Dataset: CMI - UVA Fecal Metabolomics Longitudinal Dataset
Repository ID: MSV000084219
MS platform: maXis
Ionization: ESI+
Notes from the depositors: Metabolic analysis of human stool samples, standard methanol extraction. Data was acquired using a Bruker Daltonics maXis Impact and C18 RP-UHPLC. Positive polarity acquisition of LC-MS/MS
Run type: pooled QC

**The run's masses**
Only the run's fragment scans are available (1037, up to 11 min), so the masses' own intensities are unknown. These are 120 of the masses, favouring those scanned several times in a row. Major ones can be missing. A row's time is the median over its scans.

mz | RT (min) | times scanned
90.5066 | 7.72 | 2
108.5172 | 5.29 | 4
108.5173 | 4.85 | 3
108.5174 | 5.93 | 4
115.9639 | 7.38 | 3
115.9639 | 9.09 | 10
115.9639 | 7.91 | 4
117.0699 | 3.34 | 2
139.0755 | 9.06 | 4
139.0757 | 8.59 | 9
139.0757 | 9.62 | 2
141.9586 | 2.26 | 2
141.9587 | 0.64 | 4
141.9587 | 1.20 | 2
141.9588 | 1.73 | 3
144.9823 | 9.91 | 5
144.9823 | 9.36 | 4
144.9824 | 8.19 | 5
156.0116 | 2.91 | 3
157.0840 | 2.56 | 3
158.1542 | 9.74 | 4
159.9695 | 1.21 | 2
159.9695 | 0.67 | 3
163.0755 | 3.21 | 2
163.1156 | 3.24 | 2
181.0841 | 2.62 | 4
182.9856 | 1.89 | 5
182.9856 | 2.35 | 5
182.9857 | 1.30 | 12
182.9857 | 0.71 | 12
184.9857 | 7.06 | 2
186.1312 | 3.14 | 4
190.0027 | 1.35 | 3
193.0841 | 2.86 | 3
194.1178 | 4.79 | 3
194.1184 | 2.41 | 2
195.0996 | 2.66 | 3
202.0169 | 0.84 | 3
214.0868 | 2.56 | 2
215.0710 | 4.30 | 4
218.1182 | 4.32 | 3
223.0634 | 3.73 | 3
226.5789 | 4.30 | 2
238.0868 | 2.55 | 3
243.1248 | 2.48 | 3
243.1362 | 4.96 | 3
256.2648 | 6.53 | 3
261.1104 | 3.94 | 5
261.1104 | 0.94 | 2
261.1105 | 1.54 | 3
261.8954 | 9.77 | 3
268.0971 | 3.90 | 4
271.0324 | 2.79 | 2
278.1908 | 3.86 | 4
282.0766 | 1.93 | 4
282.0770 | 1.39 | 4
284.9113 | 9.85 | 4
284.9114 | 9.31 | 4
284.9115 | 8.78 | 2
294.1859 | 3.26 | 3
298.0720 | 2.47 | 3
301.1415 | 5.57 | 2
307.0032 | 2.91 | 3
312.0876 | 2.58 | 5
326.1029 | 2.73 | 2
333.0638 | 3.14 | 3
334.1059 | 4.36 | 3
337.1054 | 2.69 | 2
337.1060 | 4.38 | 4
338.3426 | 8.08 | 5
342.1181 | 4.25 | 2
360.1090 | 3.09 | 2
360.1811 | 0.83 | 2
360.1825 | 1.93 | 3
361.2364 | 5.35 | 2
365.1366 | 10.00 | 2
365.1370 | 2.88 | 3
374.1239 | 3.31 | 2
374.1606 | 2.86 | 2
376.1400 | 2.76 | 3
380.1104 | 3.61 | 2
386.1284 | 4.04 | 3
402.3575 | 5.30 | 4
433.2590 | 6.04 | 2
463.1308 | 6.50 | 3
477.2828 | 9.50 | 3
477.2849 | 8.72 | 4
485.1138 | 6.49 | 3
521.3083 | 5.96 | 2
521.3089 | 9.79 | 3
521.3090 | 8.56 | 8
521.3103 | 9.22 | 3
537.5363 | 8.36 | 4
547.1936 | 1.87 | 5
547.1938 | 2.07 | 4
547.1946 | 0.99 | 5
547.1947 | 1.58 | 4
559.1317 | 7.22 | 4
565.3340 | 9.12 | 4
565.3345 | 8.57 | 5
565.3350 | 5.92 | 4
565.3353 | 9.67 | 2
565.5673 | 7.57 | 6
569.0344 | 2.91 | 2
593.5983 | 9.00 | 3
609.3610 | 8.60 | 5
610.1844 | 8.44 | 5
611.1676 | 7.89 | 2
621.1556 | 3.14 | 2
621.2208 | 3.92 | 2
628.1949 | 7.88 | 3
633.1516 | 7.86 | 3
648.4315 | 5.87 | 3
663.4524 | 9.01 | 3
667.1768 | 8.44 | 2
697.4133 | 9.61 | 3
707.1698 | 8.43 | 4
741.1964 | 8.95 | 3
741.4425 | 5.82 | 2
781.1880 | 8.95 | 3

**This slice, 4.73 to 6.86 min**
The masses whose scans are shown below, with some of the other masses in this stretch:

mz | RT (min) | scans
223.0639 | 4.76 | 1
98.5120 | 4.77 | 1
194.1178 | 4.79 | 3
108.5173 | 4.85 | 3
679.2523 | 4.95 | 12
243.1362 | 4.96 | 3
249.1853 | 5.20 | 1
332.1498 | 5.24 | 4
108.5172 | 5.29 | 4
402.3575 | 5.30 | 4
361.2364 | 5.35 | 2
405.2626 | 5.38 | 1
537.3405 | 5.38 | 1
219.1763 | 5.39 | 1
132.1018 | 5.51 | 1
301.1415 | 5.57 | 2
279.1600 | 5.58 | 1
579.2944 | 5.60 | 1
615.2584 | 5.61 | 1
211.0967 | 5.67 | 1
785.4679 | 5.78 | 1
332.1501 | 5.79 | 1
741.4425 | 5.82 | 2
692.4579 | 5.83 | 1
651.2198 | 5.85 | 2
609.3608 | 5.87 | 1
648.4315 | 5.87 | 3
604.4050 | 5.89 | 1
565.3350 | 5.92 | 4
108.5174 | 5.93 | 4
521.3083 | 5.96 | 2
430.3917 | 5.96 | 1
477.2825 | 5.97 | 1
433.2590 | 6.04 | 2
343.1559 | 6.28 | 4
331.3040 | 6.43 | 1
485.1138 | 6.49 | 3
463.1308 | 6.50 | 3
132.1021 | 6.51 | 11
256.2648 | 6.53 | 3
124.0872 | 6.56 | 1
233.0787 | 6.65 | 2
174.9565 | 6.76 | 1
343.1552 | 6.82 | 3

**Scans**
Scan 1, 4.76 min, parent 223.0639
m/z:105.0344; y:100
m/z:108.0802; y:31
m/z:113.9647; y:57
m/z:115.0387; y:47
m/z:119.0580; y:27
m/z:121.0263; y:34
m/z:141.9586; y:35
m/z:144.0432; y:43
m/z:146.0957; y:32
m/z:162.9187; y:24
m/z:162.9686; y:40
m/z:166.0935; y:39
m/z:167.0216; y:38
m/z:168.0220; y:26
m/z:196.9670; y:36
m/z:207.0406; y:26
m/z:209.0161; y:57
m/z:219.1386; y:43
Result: By mass alone: 146.0957 C10H12N+, 115.0387 C5H7O3+, 108.0802 C7H10N+.

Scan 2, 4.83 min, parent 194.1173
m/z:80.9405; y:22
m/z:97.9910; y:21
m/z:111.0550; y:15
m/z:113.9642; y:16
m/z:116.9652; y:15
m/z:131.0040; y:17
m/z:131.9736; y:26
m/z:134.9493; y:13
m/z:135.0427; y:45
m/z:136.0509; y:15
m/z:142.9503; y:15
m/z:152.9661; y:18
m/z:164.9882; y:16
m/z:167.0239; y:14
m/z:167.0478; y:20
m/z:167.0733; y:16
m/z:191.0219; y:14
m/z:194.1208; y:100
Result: Precursor loses C3H9N to 135.0427.

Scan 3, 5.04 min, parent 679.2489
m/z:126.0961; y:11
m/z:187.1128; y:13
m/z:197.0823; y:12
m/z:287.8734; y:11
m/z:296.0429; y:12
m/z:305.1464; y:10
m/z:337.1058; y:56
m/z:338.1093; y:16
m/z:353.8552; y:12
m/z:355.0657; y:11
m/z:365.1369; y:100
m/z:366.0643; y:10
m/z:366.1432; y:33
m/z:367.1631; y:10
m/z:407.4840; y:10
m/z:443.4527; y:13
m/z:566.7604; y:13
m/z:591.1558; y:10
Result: Tentative composition C36H35N6O8+. A better scan would help confirm this.
Peak assignments:
- 355.0657: C16H11N4O6+
- 305.1464: C11H21N4O6+
- 197.0823: C11H9N4+
- 187.1128: C13H15O+

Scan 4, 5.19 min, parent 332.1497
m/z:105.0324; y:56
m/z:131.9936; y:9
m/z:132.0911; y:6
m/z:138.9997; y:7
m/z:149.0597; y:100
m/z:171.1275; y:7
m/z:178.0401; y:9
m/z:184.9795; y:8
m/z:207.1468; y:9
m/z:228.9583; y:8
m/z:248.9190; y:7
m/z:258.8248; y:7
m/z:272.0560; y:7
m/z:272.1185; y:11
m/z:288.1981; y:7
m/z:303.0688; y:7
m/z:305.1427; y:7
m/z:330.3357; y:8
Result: Composition C18H22NO5+; not identified further.
Peak assignments:
- 149.0597: C9H9O2+
- 131.9936: C3H2NO5+

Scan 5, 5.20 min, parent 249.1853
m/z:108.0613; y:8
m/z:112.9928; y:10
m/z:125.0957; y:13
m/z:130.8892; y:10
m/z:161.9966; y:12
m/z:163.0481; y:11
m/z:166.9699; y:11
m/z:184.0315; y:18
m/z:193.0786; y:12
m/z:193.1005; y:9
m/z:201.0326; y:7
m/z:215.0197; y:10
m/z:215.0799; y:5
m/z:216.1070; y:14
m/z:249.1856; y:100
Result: Composition C16H25O2+; not identified further. A better scan would help confirm this.

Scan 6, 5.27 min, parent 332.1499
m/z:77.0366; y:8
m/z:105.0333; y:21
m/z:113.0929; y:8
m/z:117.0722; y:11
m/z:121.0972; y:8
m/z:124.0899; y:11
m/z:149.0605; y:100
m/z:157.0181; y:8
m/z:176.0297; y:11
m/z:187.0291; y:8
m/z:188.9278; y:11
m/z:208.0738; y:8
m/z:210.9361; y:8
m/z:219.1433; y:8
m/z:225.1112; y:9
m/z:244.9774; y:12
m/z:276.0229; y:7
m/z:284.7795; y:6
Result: Composition C18H22NO5+; not identified further.
Peak assignments:
- 225.1112: C12H17O4+
- 149.0605: C9H9O2+
- 105.0333: C7H5O+

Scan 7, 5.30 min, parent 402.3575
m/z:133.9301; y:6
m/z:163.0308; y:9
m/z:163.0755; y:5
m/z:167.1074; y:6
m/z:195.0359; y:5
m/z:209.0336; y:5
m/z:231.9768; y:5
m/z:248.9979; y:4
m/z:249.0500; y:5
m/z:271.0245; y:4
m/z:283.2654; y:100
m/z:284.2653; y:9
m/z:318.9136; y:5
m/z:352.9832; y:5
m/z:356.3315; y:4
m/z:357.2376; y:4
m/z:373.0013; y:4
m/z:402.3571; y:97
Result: Tentative composition C23H48NO4+.

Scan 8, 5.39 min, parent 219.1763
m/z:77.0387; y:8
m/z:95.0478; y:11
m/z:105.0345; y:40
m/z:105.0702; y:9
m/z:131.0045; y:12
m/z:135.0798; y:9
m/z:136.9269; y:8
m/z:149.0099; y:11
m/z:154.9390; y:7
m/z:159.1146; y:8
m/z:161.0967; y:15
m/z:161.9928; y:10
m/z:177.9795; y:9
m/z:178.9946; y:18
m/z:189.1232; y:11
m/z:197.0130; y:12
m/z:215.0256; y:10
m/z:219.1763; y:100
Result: By mass alone: 105.0702 C8H9+, 77.0387 C6H5+.

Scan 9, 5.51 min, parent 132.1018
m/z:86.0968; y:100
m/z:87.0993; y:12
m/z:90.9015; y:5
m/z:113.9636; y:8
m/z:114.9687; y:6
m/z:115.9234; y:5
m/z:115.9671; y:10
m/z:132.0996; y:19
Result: Tentatively Leucine, CC(C)CC(N)C(=O)O or a related isomer (C6H13NO2, [M+H]+). Class: Carboxylic acids and derivatives. A better scan would help confirm this.
Peak assignments:
- 86.0968: C5H12N+ loss of CH2O2

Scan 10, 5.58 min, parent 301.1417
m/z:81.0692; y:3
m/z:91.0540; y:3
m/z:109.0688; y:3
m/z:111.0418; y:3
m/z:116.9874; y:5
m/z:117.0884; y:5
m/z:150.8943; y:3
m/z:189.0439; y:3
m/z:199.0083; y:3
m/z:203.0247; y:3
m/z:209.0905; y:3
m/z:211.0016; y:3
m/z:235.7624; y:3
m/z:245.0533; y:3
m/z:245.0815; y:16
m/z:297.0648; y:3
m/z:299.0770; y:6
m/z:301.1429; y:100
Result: Tentative composition C16H22NaO4+.

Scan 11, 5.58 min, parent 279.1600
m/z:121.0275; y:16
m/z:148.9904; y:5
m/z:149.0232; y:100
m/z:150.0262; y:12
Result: C16H23O4+; most likely C16H22O4 as [M+H]+. No structure assigned. Class: Benzene and substituted derivatives.
Candidates for C16H22O4 [M+H]+, with the chance of each:
- 11% Octyl hydrogen phthalate, CCCCCCCCOC(=O)c1ccccc1C(=O)O
- 9% Diisobutyl phthalate, CC(C)COC(=O)c1ccccc1C(=O)OCC(C)C
- 7% Dibutyl phthalate, CCCCOC(=O)c1ccccc1C(=O)OCCCC
- 73% not listed
Peak assignments:
- 149.0232: C8H5O3+
- 121.0275: C7H5O2+

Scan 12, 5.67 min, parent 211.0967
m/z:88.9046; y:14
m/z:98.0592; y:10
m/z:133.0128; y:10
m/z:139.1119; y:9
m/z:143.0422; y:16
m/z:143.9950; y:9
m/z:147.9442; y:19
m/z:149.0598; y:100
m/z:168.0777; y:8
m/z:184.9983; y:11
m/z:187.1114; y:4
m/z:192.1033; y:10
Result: Tentative composition C11H15O4+.
Candidates for C11H14O4 [M+H]+, with the chance of each:
- 37% 2-(2-Hydroxyethoxy)ethyl benzoate, O=C(OCCOCCO)c1ccccc1
- 63% not listed
Peak assignments:
- 149.0598: C9H9O2+ loss of C2H6O2
- 139.1119: C9H15O+ loss of C2O3

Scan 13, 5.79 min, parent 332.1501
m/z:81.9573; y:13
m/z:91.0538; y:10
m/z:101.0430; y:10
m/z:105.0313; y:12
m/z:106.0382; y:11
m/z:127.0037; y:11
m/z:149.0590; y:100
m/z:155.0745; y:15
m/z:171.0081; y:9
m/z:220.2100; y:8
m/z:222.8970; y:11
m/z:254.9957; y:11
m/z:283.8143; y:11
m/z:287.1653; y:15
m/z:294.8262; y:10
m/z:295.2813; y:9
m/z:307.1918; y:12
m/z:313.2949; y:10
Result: Tentative composition C18H22NO5+.

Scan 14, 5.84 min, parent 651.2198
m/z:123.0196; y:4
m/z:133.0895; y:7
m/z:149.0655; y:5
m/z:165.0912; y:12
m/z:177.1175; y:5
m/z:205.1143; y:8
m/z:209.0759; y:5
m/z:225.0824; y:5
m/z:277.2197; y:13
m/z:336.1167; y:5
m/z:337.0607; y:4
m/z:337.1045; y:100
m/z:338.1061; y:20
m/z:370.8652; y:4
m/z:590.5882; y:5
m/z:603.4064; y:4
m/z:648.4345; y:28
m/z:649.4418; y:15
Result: Tentative composition C36H36NaO10+. A better scan would help confirm this.
Peak assignments:
- 337.1045: C18H18NaO5+
- 165.0912: C10H13O2+

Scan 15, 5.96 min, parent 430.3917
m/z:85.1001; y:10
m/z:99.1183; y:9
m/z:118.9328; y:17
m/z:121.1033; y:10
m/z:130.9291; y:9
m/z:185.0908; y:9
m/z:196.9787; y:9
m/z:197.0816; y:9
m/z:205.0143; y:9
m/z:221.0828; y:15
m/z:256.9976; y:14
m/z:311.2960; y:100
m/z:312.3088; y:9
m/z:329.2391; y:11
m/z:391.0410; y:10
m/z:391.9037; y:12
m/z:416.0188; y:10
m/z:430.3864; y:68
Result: Ranked ion formulas (unconfirmed): C25H52NO4+, score 0.09.

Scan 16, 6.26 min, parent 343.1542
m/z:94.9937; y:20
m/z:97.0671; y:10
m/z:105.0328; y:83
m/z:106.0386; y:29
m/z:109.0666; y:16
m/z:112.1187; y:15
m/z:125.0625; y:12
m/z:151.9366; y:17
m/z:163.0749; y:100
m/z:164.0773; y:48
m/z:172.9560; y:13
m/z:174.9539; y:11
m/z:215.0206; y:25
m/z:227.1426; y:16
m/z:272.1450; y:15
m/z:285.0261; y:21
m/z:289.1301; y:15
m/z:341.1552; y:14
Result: Likely Di(propylene glycol) dibenzoate, CC(COCC(C)OC(=O)c1ccccc1)OC(=O)c1ccccc1 or a close isomer (C20H22O5, [M+H]+). Some main peaks are unassigned, so the spectrum may be mixed.

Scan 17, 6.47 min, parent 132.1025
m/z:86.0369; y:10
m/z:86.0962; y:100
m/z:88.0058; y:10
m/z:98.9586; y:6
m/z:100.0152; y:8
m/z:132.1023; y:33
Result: C6H14NO2+; most likely C6H13NO2 as [M+H]+. No structure assigned. Class: Carboxylic acids and derivatives.
Candidates for C6H13NO2 [M+H]+, with the chance of each:
- 26% Isoleucine, CCC(C)C(N)C(=O)O
- 5% Leucine, CC(C)CC(N)C(=O)O
- 69% not listed
Peak assignments:
- 132.1023: precursor
- 86.0962: C5H12N+ loss of CH2O2

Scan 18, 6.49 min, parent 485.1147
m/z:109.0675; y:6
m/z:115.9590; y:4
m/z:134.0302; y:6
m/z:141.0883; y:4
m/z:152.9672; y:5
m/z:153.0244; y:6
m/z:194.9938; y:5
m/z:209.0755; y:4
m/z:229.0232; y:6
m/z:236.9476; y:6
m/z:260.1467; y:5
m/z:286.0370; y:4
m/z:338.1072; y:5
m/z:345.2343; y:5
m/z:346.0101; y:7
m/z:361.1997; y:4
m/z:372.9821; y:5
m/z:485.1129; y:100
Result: Tentative composition C23H21F3N2NaO3S+. Another ion of the same compound would help confirm this.

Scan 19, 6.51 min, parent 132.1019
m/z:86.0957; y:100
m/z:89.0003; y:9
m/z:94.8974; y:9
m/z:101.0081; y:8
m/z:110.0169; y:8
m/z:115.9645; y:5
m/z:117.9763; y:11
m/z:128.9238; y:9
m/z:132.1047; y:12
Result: C6H14NO2+; most likely C6H13NO2 as [M+H]+. No structure assigned. Class: Carboxylic acids and derivatives.
Candidates for C6H13NO2 [M+H]+, with the chance of each:
- 14% Isoleucine, CCC(C)C(N)C(=O)O
- 5% Leucine, CC(C)CC(N)C(=O)O
- 81% not listed
Peak assignments:
- 86.0957: C5H12N+ loss of CH2O2

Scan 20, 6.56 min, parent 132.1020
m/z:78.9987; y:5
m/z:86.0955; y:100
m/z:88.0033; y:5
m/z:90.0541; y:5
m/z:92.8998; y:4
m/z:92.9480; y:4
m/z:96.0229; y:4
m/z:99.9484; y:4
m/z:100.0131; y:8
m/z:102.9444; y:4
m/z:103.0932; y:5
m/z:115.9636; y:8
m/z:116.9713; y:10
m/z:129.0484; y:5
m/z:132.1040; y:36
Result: Tentatively Leucine, CC(C)CC(N)C(=O)O or a related isomer (C6H13NO2, [M+H]+). Class: Carboxylic acids and derivatives.
Peak assignments:
- 90.0541: C3H8NO2+ loss of C3H6
- 86.0955: C5H12N+ loss of CH2O2

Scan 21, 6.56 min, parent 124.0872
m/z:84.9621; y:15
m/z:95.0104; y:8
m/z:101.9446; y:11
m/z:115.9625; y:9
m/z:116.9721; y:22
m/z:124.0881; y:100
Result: Tentative composition C6H10N3+.

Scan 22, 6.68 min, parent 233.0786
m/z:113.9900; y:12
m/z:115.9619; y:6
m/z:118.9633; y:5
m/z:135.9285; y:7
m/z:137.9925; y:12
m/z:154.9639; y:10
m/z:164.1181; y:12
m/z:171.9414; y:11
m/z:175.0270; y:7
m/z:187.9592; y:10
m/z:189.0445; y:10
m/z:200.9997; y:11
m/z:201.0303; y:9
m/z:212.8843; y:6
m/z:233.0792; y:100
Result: Tentative composition C11H14NaO4+. A better scan would help confirm this.

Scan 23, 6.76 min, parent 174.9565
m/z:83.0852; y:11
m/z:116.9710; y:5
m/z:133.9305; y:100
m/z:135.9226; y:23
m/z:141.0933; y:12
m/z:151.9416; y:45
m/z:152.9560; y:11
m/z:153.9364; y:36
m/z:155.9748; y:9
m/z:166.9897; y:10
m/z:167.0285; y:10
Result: Reads as inorganic or metal-containing ion.

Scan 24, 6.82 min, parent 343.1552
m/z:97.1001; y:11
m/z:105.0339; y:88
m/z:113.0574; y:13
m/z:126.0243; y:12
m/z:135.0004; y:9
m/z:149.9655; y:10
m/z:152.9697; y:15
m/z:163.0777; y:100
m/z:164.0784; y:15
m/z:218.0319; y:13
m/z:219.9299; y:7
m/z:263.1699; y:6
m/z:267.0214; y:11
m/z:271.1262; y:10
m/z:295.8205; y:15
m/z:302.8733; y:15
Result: Composition C20H23O5+; not identified further. Some main peaks are unassigned, so the spectrum may be mixed.

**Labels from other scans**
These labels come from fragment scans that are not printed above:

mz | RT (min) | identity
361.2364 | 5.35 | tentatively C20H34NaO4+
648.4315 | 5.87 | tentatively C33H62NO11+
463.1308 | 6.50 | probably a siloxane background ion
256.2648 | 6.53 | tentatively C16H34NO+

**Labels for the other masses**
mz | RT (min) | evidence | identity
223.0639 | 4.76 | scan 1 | unassigned
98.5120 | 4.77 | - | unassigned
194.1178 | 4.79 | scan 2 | unassigned
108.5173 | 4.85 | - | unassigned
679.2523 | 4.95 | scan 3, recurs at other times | tentatively C36H35N6O8+ (perhaps background, or a peak's tail)
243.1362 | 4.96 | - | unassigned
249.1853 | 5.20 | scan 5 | probably C16H25O2+
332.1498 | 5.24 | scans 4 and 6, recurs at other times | C18H22NO5+ (perhaps background, or a peak's tail)
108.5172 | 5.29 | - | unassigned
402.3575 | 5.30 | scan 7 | tentatively C23H48NO4+
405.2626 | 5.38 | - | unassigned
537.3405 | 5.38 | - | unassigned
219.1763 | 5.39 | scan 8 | unassigned
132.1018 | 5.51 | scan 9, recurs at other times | tentatively Leucine or an isomer, C6H13NO2 [M+H]+ (perhaps background, or a peak's tail)
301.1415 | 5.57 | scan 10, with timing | probably [M+Na]+ of the molecule that gives 279.1600 (C16H22O4)
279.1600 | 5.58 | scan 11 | probably C16H22O4 [M+H]+
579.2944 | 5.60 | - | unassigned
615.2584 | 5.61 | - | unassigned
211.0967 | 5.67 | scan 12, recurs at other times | tentatively C11H15O4+ (perhaps background, or a peak's tail)
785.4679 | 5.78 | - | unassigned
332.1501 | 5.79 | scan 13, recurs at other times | tentatively C18H22NO5+ (perhaps background, or a peak's tail)
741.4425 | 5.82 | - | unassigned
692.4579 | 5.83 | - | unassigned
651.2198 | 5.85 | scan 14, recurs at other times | tentatively C36H36NaO10+ (perhaps background, or a peak's tail)
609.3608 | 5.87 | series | likely a PEG-type polymer or detergent, in a series 44.026 Da apart in neutral mass
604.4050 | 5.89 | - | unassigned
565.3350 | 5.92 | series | likely a PEG-type polymer or detergent, in a series 44.026 Da apart in neutral mass
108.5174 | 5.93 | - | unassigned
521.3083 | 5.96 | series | likely a PEG-type polymer or detergent, in a series 44.026 Da apart in neutral mass
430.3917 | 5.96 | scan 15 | unassigned
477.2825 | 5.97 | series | likely a PEG-type polymer or detergent, in a series 44.026 Da apart in neutral mass
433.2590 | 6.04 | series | likely a PEG-type polymer or detergent, in a series 44.026 Da apart in neutral mass
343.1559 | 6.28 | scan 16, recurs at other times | likely Di(propylene glycol) dibenzoate or an isomer, C20H22O5 [M+H]+ (the spectrum may be mixed), usually a lab contaminant (perhaps background, or a peak's tail)
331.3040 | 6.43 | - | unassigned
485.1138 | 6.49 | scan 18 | tentatively C23H21F3N2NaO3S+
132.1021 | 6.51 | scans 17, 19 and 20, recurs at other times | tentatively Leucine or an isomer, C6H13NO2 [M+H]+ (perhaps background, or a peak's tail)
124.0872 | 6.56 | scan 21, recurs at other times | tentatively C6H10N3+ (perhaps background, or a peak's tail)
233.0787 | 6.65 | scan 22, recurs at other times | tentatively C11H14NaO4+ (perhaps background, or a peak's tail)
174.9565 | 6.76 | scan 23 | probably an inorganic or metal-containing ion
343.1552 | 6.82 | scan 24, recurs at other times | probably C20H23O5+ (the spectrum may be mixed) (perhaps background, or a peak's tail)

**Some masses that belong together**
- At 5.58 min, 2 masses probably come from one molecule, C16H22O4: 279.1600 [M+H]+ and 301.1415 [M+Na]+.